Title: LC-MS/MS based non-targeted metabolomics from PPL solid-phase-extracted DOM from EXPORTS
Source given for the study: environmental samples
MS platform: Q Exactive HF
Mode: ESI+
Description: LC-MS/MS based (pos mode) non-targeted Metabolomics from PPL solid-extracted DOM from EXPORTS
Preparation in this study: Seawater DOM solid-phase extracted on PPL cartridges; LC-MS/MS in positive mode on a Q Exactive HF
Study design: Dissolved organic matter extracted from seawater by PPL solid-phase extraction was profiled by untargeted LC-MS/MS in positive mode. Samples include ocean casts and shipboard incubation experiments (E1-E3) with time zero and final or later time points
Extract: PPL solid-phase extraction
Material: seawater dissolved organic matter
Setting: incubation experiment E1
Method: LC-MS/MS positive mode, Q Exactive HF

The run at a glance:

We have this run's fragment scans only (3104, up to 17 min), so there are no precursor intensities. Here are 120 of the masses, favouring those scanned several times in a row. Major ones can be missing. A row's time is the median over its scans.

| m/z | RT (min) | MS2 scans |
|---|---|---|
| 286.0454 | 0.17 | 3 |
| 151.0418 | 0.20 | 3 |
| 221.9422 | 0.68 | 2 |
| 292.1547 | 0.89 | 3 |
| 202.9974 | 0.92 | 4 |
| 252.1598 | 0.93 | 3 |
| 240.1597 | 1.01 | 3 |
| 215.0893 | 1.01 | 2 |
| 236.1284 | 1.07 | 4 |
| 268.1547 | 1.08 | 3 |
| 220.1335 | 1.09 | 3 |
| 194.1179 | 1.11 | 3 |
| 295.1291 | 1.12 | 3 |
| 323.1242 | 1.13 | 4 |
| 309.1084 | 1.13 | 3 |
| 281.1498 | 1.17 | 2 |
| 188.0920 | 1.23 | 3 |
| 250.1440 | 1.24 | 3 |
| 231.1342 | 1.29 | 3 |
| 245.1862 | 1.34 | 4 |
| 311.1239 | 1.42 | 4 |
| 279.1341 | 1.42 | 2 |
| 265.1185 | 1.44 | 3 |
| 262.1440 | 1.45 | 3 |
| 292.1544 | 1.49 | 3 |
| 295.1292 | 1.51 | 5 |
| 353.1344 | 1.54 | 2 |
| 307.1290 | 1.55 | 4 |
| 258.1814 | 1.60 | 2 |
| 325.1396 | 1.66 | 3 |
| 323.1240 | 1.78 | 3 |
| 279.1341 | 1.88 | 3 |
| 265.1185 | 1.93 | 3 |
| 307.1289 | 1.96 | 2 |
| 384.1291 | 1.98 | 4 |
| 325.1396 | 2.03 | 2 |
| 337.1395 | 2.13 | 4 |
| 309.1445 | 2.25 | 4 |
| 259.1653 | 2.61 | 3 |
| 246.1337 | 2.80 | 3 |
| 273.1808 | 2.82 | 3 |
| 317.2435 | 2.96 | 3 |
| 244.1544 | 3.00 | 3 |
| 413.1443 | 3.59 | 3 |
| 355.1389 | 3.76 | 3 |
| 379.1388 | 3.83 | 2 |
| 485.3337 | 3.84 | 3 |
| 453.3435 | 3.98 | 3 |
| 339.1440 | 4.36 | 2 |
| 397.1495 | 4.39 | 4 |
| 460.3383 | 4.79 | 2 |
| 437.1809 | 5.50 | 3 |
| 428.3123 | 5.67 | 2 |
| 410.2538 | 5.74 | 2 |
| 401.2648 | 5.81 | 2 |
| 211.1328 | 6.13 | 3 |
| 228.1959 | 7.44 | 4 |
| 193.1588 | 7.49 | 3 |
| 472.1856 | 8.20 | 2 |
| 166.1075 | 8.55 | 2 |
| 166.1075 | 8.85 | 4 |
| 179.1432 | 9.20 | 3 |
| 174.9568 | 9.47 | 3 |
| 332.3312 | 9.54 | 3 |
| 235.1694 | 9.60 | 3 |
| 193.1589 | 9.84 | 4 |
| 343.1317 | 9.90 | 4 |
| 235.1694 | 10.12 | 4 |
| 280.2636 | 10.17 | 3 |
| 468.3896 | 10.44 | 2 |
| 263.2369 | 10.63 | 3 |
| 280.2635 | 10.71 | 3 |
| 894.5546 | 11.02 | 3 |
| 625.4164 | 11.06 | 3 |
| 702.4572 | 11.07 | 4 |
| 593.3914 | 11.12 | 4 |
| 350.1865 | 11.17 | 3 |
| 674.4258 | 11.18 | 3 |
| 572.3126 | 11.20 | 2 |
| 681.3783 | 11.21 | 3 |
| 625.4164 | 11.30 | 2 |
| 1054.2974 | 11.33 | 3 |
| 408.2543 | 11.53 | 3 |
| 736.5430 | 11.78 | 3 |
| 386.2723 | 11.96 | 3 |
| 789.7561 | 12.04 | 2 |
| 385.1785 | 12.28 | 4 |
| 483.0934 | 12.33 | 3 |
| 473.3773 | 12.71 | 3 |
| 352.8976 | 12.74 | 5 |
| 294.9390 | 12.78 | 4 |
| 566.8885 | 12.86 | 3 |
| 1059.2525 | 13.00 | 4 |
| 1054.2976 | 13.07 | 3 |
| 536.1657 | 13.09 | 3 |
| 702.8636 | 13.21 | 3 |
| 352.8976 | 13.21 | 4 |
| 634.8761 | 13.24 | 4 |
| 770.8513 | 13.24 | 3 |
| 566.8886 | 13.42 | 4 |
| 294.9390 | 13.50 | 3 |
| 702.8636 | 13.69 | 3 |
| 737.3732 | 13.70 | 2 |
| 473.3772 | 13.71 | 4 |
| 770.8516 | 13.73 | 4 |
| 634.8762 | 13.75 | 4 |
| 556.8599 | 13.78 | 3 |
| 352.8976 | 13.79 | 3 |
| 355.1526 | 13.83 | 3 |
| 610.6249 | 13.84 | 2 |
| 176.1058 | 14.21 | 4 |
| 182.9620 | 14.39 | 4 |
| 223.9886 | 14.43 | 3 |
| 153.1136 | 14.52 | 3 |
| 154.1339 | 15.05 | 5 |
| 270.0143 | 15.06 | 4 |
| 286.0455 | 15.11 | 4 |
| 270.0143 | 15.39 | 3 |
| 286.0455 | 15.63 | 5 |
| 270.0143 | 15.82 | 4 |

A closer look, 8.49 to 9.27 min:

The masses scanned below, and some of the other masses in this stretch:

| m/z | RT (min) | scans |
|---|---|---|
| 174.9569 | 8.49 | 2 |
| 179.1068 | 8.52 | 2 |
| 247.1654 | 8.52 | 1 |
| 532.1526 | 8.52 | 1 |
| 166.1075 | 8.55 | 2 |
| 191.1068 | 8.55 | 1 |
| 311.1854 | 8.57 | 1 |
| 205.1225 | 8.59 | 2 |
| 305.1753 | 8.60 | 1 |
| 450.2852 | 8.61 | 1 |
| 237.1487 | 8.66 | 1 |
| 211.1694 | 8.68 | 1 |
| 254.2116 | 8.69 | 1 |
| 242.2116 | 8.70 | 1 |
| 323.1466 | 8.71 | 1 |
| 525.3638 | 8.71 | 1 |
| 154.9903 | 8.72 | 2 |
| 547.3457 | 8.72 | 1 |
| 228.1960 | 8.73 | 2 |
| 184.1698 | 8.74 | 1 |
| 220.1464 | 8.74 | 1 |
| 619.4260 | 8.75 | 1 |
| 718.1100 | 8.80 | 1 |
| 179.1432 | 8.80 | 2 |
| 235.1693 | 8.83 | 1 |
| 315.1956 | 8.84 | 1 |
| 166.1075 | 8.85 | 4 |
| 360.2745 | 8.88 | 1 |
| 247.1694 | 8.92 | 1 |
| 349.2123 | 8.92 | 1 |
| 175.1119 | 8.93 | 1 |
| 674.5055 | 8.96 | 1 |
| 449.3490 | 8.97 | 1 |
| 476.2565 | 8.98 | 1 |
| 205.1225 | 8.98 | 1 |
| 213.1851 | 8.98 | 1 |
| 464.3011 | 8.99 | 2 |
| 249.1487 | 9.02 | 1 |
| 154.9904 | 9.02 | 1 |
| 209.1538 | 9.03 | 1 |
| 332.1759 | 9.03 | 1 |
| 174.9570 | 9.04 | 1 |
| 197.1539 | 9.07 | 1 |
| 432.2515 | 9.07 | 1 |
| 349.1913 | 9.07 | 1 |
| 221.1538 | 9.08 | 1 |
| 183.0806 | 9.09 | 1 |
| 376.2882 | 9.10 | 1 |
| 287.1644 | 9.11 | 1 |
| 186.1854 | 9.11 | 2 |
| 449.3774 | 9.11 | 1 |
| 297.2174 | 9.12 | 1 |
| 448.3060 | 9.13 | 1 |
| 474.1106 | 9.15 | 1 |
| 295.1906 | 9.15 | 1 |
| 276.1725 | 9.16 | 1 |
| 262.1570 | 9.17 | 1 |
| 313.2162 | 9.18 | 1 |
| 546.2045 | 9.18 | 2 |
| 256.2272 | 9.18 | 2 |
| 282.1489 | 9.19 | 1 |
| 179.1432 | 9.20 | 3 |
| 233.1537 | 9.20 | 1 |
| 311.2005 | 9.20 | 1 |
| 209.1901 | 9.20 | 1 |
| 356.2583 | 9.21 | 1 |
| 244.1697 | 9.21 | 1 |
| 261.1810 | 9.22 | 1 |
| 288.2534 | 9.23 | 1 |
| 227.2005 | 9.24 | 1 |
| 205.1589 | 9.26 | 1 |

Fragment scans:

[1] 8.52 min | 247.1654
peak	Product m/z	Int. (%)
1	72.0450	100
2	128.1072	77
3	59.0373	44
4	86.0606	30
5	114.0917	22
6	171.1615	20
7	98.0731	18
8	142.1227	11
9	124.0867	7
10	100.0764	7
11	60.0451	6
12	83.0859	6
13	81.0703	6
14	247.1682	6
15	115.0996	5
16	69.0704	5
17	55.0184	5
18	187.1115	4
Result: C11H23N2O4+; most likely C11H22N2O4 as [M+H]+. No structure assigned.
Structure candidates for C11H22N2O4 [M+H]+, most likely first:
- NC(=O)CCCCCCCCCCO[N+](=O)[O-] (in silico): 10%
- none of these: 90%
Peak formulas, by exact mass:
- 55.0184: C3H3O+ (C8H20N2O3 lost)
- 60.0451: C2H6NO+ (C9H17NO3 lost)
- 69.0704: C5H9+ (C6H14N2O4 lost)
- 72.0450: C3H6NO+ (C8H17NO3 lost)
- 81.0703: C6H9+ (C5H14N2O4 lost)
- 83.0859: C6H11+ (C5H12N2O4 lost)
- 86.0606: C4H8NO+ (C7H15NO3 lost)
- 100.0764: C5H10NO+ (C6H13NO3 lost)
- 114.0917: C6H12NO+ (C5H11NO3 lost)
- 128.1072: C7H14NO+ (C4H9NO3 lost)
- 142.1227: C8H16NO+ (C3H7NO3 lost)
- 247.1682: C11H23N2O4+ (precursor)

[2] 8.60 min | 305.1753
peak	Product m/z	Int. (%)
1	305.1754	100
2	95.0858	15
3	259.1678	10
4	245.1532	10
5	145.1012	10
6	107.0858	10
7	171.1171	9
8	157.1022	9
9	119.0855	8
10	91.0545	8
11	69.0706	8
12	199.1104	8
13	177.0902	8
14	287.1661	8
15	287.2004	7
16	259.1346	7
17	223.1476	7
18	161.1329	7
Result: Best structure, with high confidence: C=C1CCC(C2CC(=O)OC2=O)C(=O)CCC2C1CC2(C)C (C18H24O4, [M+H]+).
Structure candidates for C18H24O4 [M+H]+, most likely first:
- C=C1CCC(C2CC(=O)OC2=O)C(=O)CCC2C1CC2(C)C: 96%
- none of these: 4%
Peak formulas, by exact mass:
- 69.0706: C5H9+
- 91.0545: C7H7+
- 95.0858: C7H11+
- 107.0858: C8H11+ (C10H14O4 lost)
- 119.0855: C9H11+ (C9H14O4 lost)
- 145.1012: C11H13+ (C7H12O4 lost)
- 157.1022: C12H13+ (C6H12O4 lost)
- 161.1329: C12H17+ (C6H8O4 lost)
- 171.1171: C13H15+ (C5H10O4 lost)
- 259.1346: C16H19O3+ (C2H6O lost)
- 305.1754: C18H25O4+ (precursor)

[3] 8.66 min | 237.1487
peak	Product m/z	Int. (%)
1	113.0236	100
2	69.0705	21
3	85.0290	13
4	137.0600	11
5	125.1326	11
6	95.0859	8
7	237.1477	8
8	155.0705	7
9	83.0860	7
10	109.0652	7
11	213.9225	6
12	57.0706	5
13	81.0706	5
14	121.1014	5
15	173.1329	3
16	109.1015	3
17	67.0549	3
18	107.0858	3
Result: Ion formula C14H21O3+; adduct and structure open.
Peak formulas, by exact mass:
- 57.0706: C4H9+ (C10H12O3 lost)
- 69.0705: C5H9+ (C9H12O3 lost)
- 81.0706: C6H9+ (C8H12O3 lost)
- 83.0860: C6H11+ (C8H10O3 lost)
- 85.0290: C4H5O2+ (C10H16O lost)
- 95.0859: C7H11+ (C7H10O3 lost)
- 109.0652: C7H9O+ (C7H12O2 lost)
- 113.0236: C5H5O3+ (C9H16 lost)
- 121.1014: C9H13+ (C5H8O3 lost)
- 125.1326: C9H17+ (C5H4O3 lost)
- 137.0600: C8H9O2+ (C6H12O lost)
- 155.0705: C8H11O3+ (C6H10 lost)
- 237.1477: C14H21O3+ (precursor)

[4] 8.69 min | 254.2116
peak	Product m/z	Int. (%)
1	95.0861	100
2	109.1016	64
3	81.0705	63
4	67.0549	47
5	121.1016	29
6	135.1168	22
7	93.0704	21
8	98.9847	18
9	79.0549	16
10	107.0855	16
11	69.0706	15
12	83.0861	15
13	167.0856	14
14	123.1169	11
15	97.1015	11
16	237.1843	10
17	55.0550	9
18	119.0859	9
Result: Ion formula C15H28NO2+; adduct and structure open.
Peak formulas, by exact mass:
- 55.0550: C4H7+ (C11H21NO2 lost)
- 67.0549: C5H7+ (C10H21NO2 lost)
- 69.0706: C5H9+ (C10H19NO2 lost)
- 79.0549: C6H7+ (C9H21NO2 lost)
- 81.0705: C6H9+ (C9H19NO2 lost)
- 83.0861: C6H11+ (C9H17NO2 lost)
- 93.0704: C7H9+ (C8H19NO2 lost)
- 95.0861: C7H11+ (C8H17NO2 lost)
- 97.1015: C7H13+ (C8H15NO2 lost)
- 107.0855: C8H11+ (C7H17NO2 lost)
- 109.1016: C8H13+ (C7H15NO2 lost)
- 119.0859: C9H11+
- 121.1016: C9H13+ (C6H15NO2 lost)
- 123.1169: C9H15+ (C6H13NO2 lost)
- 135.1168: C10H15+ (C5H13NO2 lost)

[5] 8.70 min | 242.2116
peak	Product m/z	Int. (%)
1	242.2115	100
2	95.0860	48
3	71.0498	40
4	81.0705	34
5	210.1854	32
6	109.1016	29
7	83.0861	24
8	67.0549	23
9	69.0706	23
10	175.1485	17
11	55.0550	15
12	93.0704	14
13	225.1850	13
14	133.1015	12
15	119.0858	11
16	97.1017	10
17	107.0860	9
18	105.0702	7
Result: Ion formula C14H28NO2+; adduct and structure open.
Peak formulas, by exact mass:
- 55.0550: C4H7+ (C10H21NO2 lost)
- 67.0549: C5H7+ (C9H21NO2 lost)
- 69.0706: C5H9+ (C9H19NO2 lost)
- 71.0498: C4H7O+ (C10H21NO lost)
- 81.0705: C6H9+ (C8H19NO2 lost)
- 83.0861: C6H11+ (C8H17NO2 lost)
- 93.0704: C7H9+
- 95.0860: C7H11+ (C7H17NO2 lost)
- 97.1017: C7H13+ (C7H15NO2 lost)
- 105.0702: C8H9+
- 107.0860: C8H11+
- 109.1016: C8H13+ (C6H15NO2 lost)
- 119.0858: C9H11+
- 133.1015: C10H13+
- 175.1485: C13H19+
- 210.1854: C13H24NO+ (CH4O lost)
- 225.1850: C14H25O2+ (NH3 lost)
- 242.2115: C14H28NO2+ (precursor)

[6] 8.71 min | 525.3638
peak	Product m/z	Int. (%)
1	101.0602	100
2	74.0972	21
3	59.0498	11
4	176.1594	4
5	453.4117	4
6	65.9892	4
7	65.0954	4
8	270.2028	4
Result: C26H53O10+; most likely C26H52O10 as [M+H]+. No structure assigned. This scan alone may not settle the call.
Structure candidates for C26H52O10 [M+H]+, most likely first:
- CC(=O)OCC(C)OCC(C)OCC(C)OCC(C)OCC(C)OCC(C)OCC(C)OCC(C)O (in silico): 9%
- CC(=O)OC(C)COC(C)COC(C)COC(C)COC(C)COC(C)COC(C)COC(C)CO (in silico): 5%
- CC(=O)OCCCOCCCOCCCOCCCOCCCOCCCOCCCOCCCO: 4%
- none of these: 82%
Peak formulas, by exact mass:
- 59.0498: C3H7O+
- 101.0602: C5H9O2+

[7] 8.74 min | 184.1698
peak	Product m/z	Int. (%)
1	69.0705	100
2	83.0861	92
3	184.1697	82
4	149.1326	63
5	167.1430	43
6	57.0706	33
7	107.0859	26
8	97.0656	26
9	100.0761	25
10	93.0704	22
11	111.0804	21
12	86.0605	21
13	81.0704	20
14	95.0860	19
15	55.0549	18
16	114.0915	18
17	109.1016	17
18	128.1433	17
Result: Ion formula C11H22NO+; adduct and structure open.
Peak formulas, by exact mass:
- 55.0549: C4H7+ (C7H15NO lost)
- 57.0706: C4H9+ (C7H13NO lost)
- 69.0705: C5H9+ (C6H13NO lost)
- 81.0704: C6H9+ (C5H13NO lost)
- 83.0861: C6H11+ (C5H11NO lost)
- 86.0605: C4H8NO+ (C7H14 lost)
- 93.0704: C7H9+
- 95.0860: C7H11+ (C4H11NO lost)
- 97.0656: C6H9O+ (C5H13N lost)
- 100.0761: C5H10NO+ (C6H12 lost)
- 107.0859: C8H11+
- 109.1016: C8H13+ (C3H9NO lost)
- 111.0804: C7H11O+ (C4H11N lost)
- 114.0915: C6H12NO+ (C5H10 lost)
- 128.1433: C8H18N+ (C3H4O lost)
- 149.1326: C11H17+ (H2O + NH3 lost)
- 167.1430: C11H19O+ (NH3 lost)
- 184.1697: C11H22NO+ (precursor)

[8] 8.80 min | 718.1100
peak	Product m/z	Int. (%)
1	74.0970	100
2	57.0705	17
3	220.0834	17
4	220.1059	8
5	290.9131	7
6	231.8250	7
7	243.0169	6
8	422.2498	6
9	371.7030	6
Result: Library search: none. Formula: undetermined. By mass alone: 74.0970 C4H12N+, 57.0705 C4H9+.

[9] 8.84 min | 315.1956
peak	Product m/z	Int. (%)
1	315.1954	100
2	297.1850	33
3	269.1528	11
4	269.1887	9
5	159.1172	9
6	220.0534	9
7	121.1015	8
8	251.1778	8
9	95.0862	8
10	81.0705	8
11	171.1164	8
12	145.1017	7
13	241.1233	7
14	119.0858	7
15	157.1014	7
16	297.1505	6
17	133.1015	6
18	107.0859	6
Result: Ion formula C20H27O3+; adduct and structure open.
Peak formulas, by exact mass:
- 81.0705: C6H9+
- 95.0862: C7H11+
- 107.0859: C8H11+
- 119.0858: C9H11+ (C11H16O3 lost)
- 121.1015: C9H13+ (C11H14O3 lost)
- 133.1015: C10H13+ (C10H14O3 lost)
- 145.1017: C11H13+ (C9H14O3 lost)
- 157.1014: C12H13+ (C8H14O3 lost)
- 159.1172: C12H15+ (C8H12O3 lost)
- 171.1164: C13H15+ (C7H12O3 lost)
- 241.1233: C16H17O2+ (C4H10O lost)
- 297.1850: C20H25O2+ (H2O lost)
- 315.1954: C20H27O3+ (precursor)

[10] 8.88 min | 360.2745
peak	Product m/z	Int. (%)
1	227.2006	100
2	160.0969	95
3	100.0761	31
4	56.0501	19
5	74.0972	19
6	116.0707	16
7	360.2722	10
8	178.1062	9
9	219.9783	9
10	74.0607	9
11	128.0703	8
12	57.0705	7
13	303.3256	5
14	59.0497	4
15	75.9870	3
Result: C19H38NO5+; most likely C19H37NO5 as [M+H]+. No structure assigned.
Peak formulas, by exact mass:
- 56.0501: C3H6N+
- 57.0705: C4H9+
- 74.0607: C3H8NO+
- 74.0972: C4H12N+
- 100.0761: C5H10NO+
- 116.0707: C5H10NO2+
- 128.0703: C6H10NO2+
- 160.0969: C7H14NO3+
- 227.2006: C14H27O2+ (C5H11NO3 lost)
- 360.2722: C19H38NO5+ (precursor)

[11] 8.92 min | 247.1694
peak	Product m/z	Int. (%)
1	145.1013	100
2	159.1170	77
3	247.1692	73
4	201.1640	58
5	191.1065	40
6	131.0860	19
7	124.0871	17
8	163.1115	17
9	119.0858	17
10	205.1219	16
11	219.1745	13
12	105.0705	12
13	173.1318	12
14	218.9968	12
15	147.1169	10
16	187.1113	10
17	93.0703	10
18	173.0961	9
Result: Ion formula C16H23O2+; adduct and structure open.
Peak formulas, by exact mass:
- 93.0703: C7H9+ (C9H14O2 lost)
- 105.0705: C8H9+ (C8H14O2 lost)
- 119.0858: C9H11+ (C7H12O2 lost)
- 131.0860: C10H11+ (C6H12O2 lost)
- 145.1013: C11H13+ (C5H10O2 lost)
- 147.1169: C11H15+ (C5H8O2 lost)
- 159.1170: C12H15+ (C4H8O2 lost)
- 163.1115: C11H15O+ (C5H8O lost)
- 173.0961: C12H13O+ (C4H10O lost)
- 191.1065: C12H15O2+ (C4H8 lost)
- 201.1640: C15H21+ (CH2O2 lost)
- 219.1745: C15H23O+ (CO lost)
- 247.1692: C16H23O2+ (precursor)

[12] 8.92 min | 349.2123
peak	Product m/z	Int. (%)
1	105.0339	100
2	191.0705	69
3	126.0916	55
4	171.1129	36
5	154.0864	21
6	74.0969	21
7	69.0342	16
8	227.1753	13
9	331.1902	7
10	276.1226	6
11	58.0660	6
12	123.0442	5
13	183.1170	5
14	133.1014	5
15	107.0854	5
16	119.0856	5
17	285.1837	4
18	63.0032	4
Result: C19H29N2O4+; most likely C19H28N2O4 as [M+H]+. No structure assigned.
Peak formulas, by exact mass:
- 58.0660: C3H8N+
- 69.0342: C4H5O+
- 74.0969: C4H12N+
- 105.0339: C7H5O+
- 107.0854: C8H11+
- 119.0856: C9H11+
- 123.0442: C7H7O2+
- 126.0916: C7H12NO+
- 133.1014: C10H13+
- 154.0864: C8H12NO2+ (C11H17NO2 lost)
- 171.1129: C8H15N2O2+ (C11H14O2 lost)
- 183.1170: C14H15+ (C5H14N2O4 lost)
- 191.0705: C11H11O3+ (C8H18N2O lost)
- 227.1753: C12H23N2O2+ (C7H6O2 lost)

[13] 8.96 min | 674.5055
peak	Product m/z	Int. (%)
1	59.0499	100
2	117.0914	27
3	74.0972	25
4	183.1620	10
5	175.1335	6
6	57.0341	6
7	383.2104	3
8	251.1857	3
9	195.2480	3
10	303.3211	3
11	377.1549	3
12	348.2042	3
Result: Ion formula C33H72NO12+; adduct and structure open.
Peak formulas, by exact mass:
- 57.0341: C3H5O+
- 59.0499: C3H7O+
- 117.0914: C6H13O2+
- 175.1335: C9H19O3+

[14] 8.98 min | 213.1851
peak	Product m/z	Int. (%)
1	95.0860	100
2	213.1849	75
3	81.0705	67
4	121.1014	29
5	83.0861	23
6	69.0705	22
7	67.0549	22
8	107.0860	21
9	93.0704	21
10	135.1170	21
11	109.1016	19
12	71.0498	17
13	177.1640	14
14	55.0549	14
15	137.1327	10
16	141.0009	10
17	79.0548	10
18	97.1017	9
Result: C13H25O2+; most likely C13H24O2 as [M+H]+. No structure assigned.
Peak formulas, by exact mass:
- 55.0549: C4H7+ (C9H18O2 lost)
- 67.0549: C5H7+ (C8H18O2 lost)
- 69.0705: C5H9+ (C8H16O2 lost)
- 71.0498: C4H7O+ (C9H18O lost)
- 79.0548: C6H7+
- 81.0705: C6H9+ (C7H16O2 lost)
- 83.0861: C6H11+ (C7H14O2 lost)
- 93.0704: C7H9+
- 95.0860: C7H11+ (C6H14O2 lost)
- 97.1017: C7H13+ (C6H12O2 lost)
- 107.0860: C8H11+
- 109.1016: C8H13+ (C5H12O2 lost)
- 135.1170: C10H15+
- 137.1327: C10H17+ (C3H8O2 lost)
- 177.1640: C13H21+ (2 H2O lost)
- 213.1849: C13H25O2+ (precursor)

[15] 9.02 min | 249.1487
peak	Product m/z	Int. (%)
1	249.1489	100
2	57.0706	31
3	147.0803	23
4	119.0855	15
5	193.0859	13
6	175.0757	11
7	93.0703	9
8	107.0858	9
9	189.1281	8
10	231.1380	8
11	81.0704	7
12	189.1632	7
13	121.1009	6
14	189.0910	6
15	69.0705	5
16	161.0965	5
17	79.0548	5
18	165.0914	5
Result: Ion formula C15H21O3+; adduct and structure open.
Peak formulas, by exact mass:
- 57.0706: C4H9+ (C11H12O3 lost)
- 69.0705: C5H9+ (C10H12O3 lost)
- 79.0548: C6H7+ (C9H14O3 lost)
- 81.0704: C6H9+ (C9H12O3 lost)
- 93.0703: C7H9+ (C8H12O3 lost)
- 107.0858: C8H11+ (C7H10O3 lost)
- 119.0855: C9H11+ (C6H10O3 lost)
- 121.1009: C9H13+ (C6H8O3 lost)
- 147.0803: C10H11O+ (C5H10O2 lost)
- 161.0965: C11H13O+ (C4H8O2 lost)
- 165.0914: C10H13O2+ (C5H8O lost)
- 175.0757: C11H11O2+ (C4H10O lost)
- 189.0910: C12H13O2+ (C3H8O lost)
- 189.1281: C13H17O+ (C2H4O2 lost)
- 193.0859: C11H13O3+ (C4H8 lost)
- 231.1380: C15H19O2+ (H2O lost)
- 249.1489: C15H21O3+ (precursor)

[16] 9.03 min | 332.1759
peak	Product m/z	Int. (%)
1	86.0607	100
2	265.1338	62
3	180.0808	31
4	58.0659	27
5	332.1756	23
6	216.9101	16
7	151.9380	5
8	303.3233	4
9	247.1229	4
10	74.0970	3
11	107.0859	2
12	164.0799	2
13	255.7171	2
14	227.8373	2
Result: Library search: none. Ranked ion formulas (unconfirmed): C21H22N3O+ 0.68. If right, neutral C21H21N3O, [M+H]+. Assuming C21H22N3O+: fragment formulas: 265.1338 C17H17N2O+, 180.0808 C13H10N+, 86.0607 C4H8NO+, 58.0659 C3H8N+.

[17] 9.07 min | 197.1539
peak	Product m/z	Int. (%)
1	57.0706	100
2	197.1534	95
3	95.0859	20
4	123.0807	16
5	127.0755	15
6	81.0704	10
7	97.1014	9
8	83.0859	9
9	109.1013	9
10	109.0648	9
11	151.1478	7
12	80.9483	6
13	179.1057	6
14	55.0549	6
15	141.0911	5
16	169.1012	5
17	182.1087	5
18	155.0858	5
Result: C12H21O2+; most likely C12H20O2 as [M+H]+. No structure assigned.
Peak formulas, by exact mass:
- 55.0549: C4H7+ (C8H14O2 lost)
- 57.0706: C4H9+ (C8H12O2 lost)
- 81.0704: C6H9+ (C6H12O2 lost)
- 83.0859: C6H11+ (C6H10O2 lost)
- 95.0859: C7H11+ (C5H10O2 lost)
- 97.1014: C7H13+ (C5H8O2 lost)
- 109.0648: C7H9O+ (C5H12O lost)
- 109.1013: C8H13+ (C4H8O2 lost)
- 123.0807: C8H11O+ (C4H10O lost)
- 127.0755: C7H11O2+ (C5H10 lost)
- 141.0911: C8H13O2+ (C4H8 lost)
- 151.1478: C11H19+ (CH2O2 lost)
- 197.1534: C12H21O2+ (precursor)

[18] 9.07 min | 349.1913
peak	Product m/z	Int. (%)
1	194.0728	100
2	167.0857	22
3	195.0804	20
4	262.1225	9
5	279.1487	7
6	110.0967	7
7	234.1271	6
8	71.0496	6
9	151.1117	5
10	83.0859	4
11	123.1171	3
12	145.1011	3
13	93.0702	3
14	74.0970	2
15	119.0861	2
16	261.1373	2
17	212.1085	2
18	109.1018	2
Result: Ion formula C22H25N2O2+; adduct and structure open.
Peak formulas, by exact mass:
- 71.0496: C4H7O+
- 110.0967: C7H12N+
- 151.1117: C10H15O+ (C12H10N2O lost)
- 167.0857: C13H11+ (C9H14N2O2 lost)
- 194.0728: C14H10O+•
- 195.0804: C14H11O+ (C8H14N2O lost)
- 262.1225: C18H16NO+ (C4H9NO lost)

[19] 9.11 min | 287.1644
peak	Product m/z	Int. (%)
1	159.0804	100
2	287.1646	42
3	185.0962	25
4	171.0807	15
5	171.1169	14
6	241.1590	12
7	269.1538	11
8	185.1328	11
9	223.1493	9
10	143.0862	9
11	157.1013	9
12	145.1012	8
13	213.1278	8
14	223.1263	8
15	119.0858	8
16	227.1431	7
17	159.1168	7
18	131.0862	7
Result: Ion formula C18H23O3+; adduct and structure open.
Peak formulas, by exact mass:
- 119.0858: C9H11+ (C9H12O3 lost)
- 131.0862: C10H11+ (C8H12O3 lost)
- 143.0862: C11H11+ (C7H12O3 lost)
- 145.1012: C11H13+ (C7H10O3 lost)
- 157.1013: C12H13+ (C6H10O3 lost)
- 159.0804: C11H11O+ (C7H12O2 lost)
- 159.1168: C12H15+ (C6H8O3 lost)
- 171.0807: C12H11O+ (C6H12O2 lost)
- 171.1169: C13H15+ (C5H8O3 lost)
- 185.0962: C13H13O+ (C5H10O2 lost)
- 185.1328: C14H17+ (C4H6O3 lost)
- 213.1278: C15H17O+ (C3H6O2 lost)
- 223.1493: C17H19+ (CH2O2 + H2O lost)
- 227.1431: C16H19O+ (C2H4O2 lost)
- 241.1590: C17H21O+ (CH2O2 lost)
- 269.1538: C18H21O2+ (H2O lost)
- 287.1646: C18H23O3+ (precursor)

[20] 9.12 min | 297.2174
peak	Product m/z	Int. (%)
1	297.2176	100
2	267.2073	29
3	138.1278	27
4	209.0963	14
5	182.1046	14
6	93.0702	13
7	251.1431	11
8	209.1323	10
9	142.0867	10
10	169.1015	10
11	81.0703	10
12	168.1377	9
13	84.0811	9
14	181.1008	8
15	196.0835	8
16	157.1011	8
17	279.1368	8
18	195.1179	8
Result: Tentative composition C16H29N2O3+.
Peak formulas, by exact mass:
- 81.0703: C6H9+
- 84.0811: C5H10N+
- 93.0702: C7H9+
- 138.1278: C9H16N+ (C7H13NO3 lost)
- 142.0867: C7H12NO2+ (C9H17NO lost)
- 157.1011: C12H13+
- 169.1015: C13H13+
- 182.1046: C9H14N2O2+•
- 267.2073: C15H27N2O2+ (CH2O lost)
- 297.2176: C16H29N2O3+ (precursor)

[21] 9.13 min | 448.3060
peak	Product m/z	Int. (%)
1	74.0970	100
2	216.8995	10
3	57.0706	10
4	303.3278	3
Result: Tentative composition C26H42NO5+.
Peak formulas, by exact mass:
- 57.0706: C4H9+
- 74.0970: C4H12N+

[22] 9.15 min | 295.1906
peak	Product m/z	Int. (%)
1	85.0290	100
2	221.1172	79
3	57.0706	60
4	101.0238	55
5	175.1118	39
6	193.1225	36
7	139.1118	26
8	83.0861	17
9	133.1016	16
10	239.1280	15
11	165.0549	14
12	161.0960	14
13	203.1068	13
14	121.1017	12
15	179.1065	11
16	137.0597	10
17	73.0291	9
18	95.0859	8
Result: Ion formula C17H27O4+; adduct and structure open.
Peak formulas, by exact mass:
- 57.0706: C4H9+
- 73.0291: C3H5O2+
- 83.0861: C6H11+
- 85.0290: C4H5O2+
- 95.0859: C7H11+
- 101.0238: C4H5O3+ (C13H22O lost)
- 121.1017: C9H13+ (C8H14O4 lost)
- 133.1016: C10H13+ (C7H14O4 lost)
- 137.0597: C8H9O2+ (C9H18O2 lost)
- 139.1118: C9H15O+ (C8H12O3 lost)
- 161.0960: C11H13O+ (C6H14O3 lost)
- 165.0549: C9H9O3+ (C8H18O lost)
- 175.1118: C12H15O+ (C5H12O3 lost)
- 179.1065: C11H15O2+ (C6H12O2 lost)
- 193.1225: C12H17O2+ (C5H10O2 lost)
- 221.1172: C13H17O3+ (C4H10O lost)
- 239.1280: C13H19O4+ (C4H8 lost)

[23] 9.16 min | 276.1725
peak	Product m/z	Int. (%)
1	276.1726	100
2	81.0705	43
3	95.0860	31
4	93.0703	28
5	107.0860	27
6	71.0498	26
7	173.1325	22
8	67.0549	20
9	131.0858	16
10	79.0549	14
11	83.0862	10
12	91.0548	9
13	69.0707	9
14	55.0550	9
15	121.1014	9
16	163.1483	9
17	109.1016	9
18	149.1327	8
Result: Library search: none. Formula: undetermined. By mass alone: 173.1325 C13H17+, 163.1483 C12H19+, 149.1327 C11H17+, 131.0858 C10H11+, 121.1014 C9H13+, 109.1016 C8H13+, 107.0860 C8H11+, 95.0860 C7H11+, 93.0703 C7H9+, 91.0548 C7H7+, 83.0862 C6H11+, 81.0705 C6H9+, 79.0549 C6H7+, 71.0498 C4H7O+, 67.0549 C5H7+. Often a marker: 91.0548 (benzyl or tropylium); isomers are possible.

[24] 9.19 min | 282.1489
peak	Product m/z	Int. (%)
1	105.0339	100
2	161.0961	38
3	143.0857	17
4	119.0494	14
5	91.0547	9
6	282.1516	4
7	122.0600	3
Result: Ion formula C18H20NO2+; adduct and structure open.
Peak formulas, by exact mass:
- 91.0547: C7H7+ (C11H13NO2 lost)
- 105.0339: C7H5O+ (C11H15NO lost)
- 119.0494: C8H7O+ (C10H13NO lost)
- 143.0857: C11H11+ (C7H9NO2 lost)
- 161.0961: C11H13O+ (C7H7NO lost)
- 282.1516: C18H20NO2+ (precursor)

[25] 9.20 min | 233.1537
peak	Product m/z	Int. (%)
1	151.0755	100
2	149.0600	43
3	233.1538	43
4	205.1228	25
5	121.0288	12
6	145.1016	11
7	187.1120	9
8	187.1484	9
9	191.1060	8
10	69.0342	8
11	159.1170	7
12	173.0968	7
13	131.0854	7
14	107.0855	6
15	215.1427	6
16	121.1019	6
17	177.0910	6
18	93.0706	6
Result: Ion formula C15H21O2+; adduct and structure open.
Peak formulas, by exact mass:
- 69.0342: C4H5O+ (C11H16O lost)
- 93.0706: C7H9+ (C8H12O2 lost)
- 107.0855: C8H11+ (C7H10O2 lost)
- 121.0288: C7H5O2+ (C8H16 lost)
- 121.1019: C9H13+ (C6H8O2 lost)
- 131.0854: C10H11+ (C5H10O2 lost)
- 145.1016: C11H13+ (C4H8O2 lost)
- 149.0600: C9H9O2+ (C6H12 lost)
- 151.0755: C9H11O2+ (C6H10 lost)
- 159.1170: C12H15+ (C3H6O2 lost)
- 173.0968: C12H13O+ (C3H8O lost)
- 177.0910: C11H13O2+ (C4H8 lost)
- 187.1120: C13H15O+ (C2H6O lost)
- 187.1484: C14H19+ (CH2O2 lost)
- 205.1228: C13H17O2+ (C2H4 lost)
- 233.1538: C15H21O2+ (precursor)

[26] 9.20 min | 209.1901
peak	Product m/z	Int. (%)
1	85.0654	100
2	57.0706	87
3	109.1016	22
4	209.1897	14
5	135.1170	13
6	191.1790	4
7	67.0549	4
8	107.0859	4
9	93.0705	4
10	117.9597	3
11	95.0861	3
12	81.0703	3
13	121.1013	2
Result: Ion formula C14H25O+; adduct and structure open.
Structure candidates for C14H24O [M+H]+, most likely first:
- 7,11-dimethyldodeca-6,10-dien-5-one, CCCCC(=O)C=C(C)CCC=C(C)C: 21%
- 2,6,10-trimethylundeca-5,9-dien-4-one, CC(C)=CCCC(C)=CC(=O)CC(C)C: 3%
- none of these: 76%
Peak formulas, by exact mass:
- 57.0706: C4H9+ (C10H16O lost)
- 85.0654: C5H9O+ (C9H16 lost)
- 109.1016: C8H13+ (C6H12O lost)
- 135.1170: C10H15+ (C4H10O lost)
- 209.1897: C14H25O+ (precursor)

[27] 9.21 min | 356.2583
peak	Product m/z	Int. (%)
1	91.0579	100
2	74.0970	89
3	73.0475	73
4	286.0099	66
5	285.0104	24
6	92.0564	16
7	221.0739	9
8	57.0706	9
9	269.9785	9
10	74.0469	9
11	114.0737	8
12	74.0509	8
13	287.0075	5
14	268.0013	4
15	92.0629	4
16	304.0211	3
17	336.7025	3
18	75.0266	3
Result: Tentative composition C23H34NO2+. This ion alone may not settle the call. Some main peaks are unassigned, so the spectrum may be mixed.

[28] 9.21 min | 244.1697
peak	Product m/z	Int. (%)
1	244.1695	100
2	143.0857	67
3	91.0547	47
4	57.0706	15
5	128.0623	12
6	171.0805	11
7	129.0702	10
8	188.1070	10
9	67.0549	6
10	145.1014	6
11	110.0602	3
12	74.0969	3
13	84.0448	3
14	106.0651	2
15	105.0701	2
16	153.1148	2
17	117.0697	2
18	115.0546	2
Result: [M+H]+ of C16H21NO; best candidate, uncertain: Isobutylphendienamide, CC(C)CNC(=O)C=CC=CCc1ccccc1.
Structure candidates for C16H21NO [M+H]+, most likely first:
- Isobutylphendienamide, CC(C)CNC(=O)C=CC=CCc1ccccc1: 63%
- none of these: 37%
Peak formulas, by exact mass:
- 57.0706: C4H9+ (C12H13NO lost)
- 67.0549: C5H7+ (C11H15NO lost)
- 74.0969: C4H12N+ (C12H10O lost)
- 84.0448: C4H6NO+ (C12H16 lost)
- 91.0547: C7H7+ (C9H15NO lost)
- 110.0602: C6H8NO+ (C10H14 lost)
- 128.0623: C10H8+•
- 129.0702: C10H9+ (C6H13NO lost)
- 143.0857: C11H11+ (C5H11NO lost)
- 145.1014: C11H13+ (C5H9NO lost)
- 171.0805: C12H11O+ (C4H11N lost)
- 188.1070: C12H14NO+ (C4H8 lost)
- 244.1695: C16H22NO+ (precursor)

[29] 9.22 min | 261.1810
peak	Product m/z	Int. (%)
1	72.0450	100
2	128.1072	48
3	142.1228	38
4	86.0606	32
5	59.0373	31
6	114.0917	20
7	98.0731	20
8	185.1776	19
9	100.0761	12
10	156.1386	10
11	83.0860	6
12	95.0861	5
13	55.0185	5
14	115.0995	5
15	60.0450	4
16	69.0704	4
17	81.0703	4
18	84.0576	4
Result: C12H25N2O4+; most likely C12H24N2O4 as [M+H]+. No structure assigned.
Peak formulas, by exact mass:
- 55.0185: C3H3O+
- 60.0450: C2H6NO+
- 69.0704: C5H9+ (C7H16N2O4 lost)
- 72.0450: C3H6NO+ (C9H19NO3 lost)
- 81.0703: C6H9+ (C6H16N2O4 lost)
- 83.0860: C6H11+ (C6H14N2O4 lost)
- 86.0606: C4H8NO+ (C8H17NO3 lost)
- 95.0861: C7H11+ (C5H14N2O4 lost)
- 100.0761: C5H10NO+ (C7H15NO3 lost)
- 114.0917: C6H12NO+ (C6H13NO3 lost)
- 128.1072: C7H14NO+ (C5H11NO3 lost)
- 142.1228: C8H16NO+ (C4H9NO3 lost)
- 156.1386: C9H18NO+ (C3H7NO3 lost)

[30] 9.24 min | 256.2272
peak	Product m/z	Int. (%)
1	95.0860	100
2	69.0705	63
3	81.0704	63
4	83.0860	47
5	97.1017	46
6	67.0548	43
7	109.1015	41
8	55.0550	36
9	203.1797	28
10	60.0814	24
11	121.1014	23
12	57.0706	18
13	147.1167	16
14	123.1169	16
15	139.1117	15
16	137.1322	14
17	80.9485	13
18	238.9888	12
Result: Ion formula C15H30NO2+; adduct and structure open.
Peak formulas, by exact mass:
- 55.0550: C4H7+
- 57.0706: C4H9+ (C11H21NO2 lost)
- 67.0548: C5H7+ (C10H23NO2 lost)
- 69.0705: C5H9+ (C10H21NO2 lost)
- 81.0704: C6H9+ (C9H21NO2 lost)
- 83.0860: C6H11+ (C9H19NO2 lost)
- 95.0860: C7H11+ (C8H19NO2 lost)
- 97.1017: C7H13+ (C8H17NO2 lost)
- 109.1015: C8H13+ (C7H17NO2 lost)
- 121.1014: C9H13+
- 123.1169: C9H15+ (C6H15NO2 lost)
- 137.1322: C10H17+ (C5H13NO2 lost)
- 139.1117: C9H15O+ (C6H15NO lost)
- 203.1797: C15H23+ (2 H2O + NH3 lost)

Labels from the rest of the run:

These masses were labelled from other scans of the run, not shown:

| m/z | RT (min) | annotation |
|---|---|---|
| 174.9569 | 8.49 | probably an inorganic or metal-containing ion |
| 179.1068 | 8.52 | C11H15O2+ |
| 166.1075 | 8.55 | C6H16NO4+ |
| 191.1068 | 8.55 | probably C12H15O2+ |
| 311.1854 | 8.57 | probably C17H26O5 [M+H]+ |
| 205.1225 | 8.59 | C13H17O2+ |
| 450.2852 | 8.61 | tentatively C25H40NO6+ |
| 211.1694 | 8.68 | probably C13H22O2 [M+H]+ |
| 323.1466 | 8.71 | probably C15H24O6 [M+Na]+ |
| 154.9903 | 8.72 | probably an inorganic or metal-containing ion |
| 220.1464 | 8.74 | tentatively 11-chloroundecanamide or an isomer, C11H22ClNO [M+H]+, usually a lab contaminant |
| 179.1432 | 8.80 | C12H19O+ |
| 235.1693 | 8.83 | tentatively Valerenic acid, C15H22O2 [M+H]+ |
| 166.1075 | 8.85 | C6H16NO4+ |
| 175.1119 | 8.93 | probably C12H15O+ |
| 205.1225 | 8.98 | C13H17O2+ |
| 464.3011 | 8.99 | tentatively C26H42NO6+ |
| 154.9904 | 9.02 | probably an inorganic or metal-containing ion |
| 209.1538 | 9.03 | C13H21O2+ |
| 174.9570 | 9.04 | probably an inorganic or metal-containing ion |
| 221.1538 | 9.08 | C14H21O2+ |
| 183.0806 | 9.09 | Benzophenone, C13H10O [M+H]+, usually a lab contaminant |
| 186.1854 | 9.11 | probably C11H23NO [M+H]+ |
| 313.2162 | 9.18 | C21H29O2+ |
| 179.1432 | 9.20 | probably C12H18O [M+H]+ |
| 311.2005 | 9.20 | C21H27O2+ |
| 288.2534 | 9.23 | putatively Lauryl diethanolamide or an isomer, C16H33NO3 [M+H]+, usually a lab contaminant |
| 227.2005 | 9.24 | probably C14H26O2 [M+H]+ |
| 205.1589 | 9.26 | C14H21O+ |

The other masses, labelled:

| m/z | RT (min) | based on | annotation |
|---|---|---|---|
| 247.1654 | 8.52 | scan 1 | probably C11H22N2O4 [M+H]+ |
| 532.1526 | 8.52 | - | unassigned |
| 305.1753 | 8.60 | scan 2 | C=C1CCC(C2CC(=O)OC2=O)C(=O)CCC2C1CC2(C)C, C18H24O4 [M+H]+ |
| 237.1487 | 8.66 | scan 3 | C14H21O3+ |
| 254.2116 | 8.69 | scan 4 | C15H28NO2+ |
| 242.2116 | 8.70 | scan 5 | C14H28NO2+ |
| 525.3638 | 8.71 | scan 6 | probably C26H52O10 [M+H]+ |
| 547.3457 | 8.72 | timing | probably [M+Na]+ of the molecule that gives 525.3638 (C26H52O10) |
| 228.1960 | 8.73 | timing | probably [M+NH4]+ of the molecule that gives 211.1694 (C13H22O2) |
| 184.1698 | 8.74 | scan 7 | C11H22NO+ |
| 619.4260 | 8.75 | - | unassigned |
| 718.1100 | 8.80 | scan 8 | unassigned |
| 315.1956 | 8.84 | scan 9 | C20H27O3+ |
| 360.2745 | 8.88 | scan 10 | probably C19H37NO5 [M+H]+ |
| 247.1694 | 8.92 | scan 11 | C16H23O2+ |
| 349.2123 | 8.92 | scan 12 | probably C19H28N2O4 [M+H]+ |
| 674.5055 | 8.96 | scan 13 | C33H72NO12+ |
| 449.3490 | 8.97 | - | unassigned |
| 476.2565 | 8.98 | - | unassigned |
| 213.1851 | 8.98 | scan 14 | probably C13H24O2 [M+H]+ |
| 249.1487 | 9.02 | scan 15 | C15H21O3+ |
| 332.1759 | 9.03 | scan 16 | unassigned |
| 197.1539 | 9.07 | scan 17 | probably C12H20O2 [M+H]+ |
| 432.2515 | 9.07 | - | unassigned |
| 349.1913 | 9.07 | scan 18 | C22H25N2O2+ |
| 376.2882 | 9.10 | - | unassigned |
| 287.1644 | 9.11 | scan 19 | C18H23O3+ |
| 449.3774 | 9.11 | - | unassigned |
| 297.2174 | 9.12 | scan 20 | tentatively C16H29N2O3+ |
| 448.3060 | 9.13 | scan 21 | tentatively C26H42NO5+ |
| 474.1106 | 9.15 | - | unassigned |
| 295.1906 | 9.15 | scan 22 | C17H27O4+ |
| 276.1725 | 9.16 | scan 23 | unassigned |
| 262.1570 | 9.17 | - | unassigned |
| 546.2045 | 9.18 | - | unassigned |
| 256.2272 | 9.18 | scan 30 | C15H30NO2+ |
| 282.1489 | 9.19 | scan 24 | C18H20NO2+ |
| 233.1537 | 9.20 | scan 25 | C15H21O2+ |
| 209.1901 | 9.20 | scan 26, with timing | probably [M+H-H2O]+ of the molecule that gives 227.2005 (C14H26O2) |
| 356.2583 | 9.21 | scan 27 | tentatively C23H34NO2+ (the spectrum may be mixed) |
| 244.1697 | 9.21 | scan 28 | tentatively Isobutylphendienamide, C16H21NO [M+H]+ |
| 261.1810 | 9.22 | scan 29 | probably C12H24N2O4 [M+H]+ |

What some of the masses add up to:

- At 8.68 min, 2 masses probably come from one molecule, C13H22O2: 211.1694 [M+H]+ and 228.1960 [M+NH4]+.
- At 8.71 min, 2 masses probably come from one molecule, C26H52O10: 525.3638 [M+H]+ and 547.3457 [M+Na]+.
- At 9.24 min, 2 masses probably come from one molecule, C14H26O2: 227.2005 [M+H]+ and 209.1901 [M+H-H2O]+.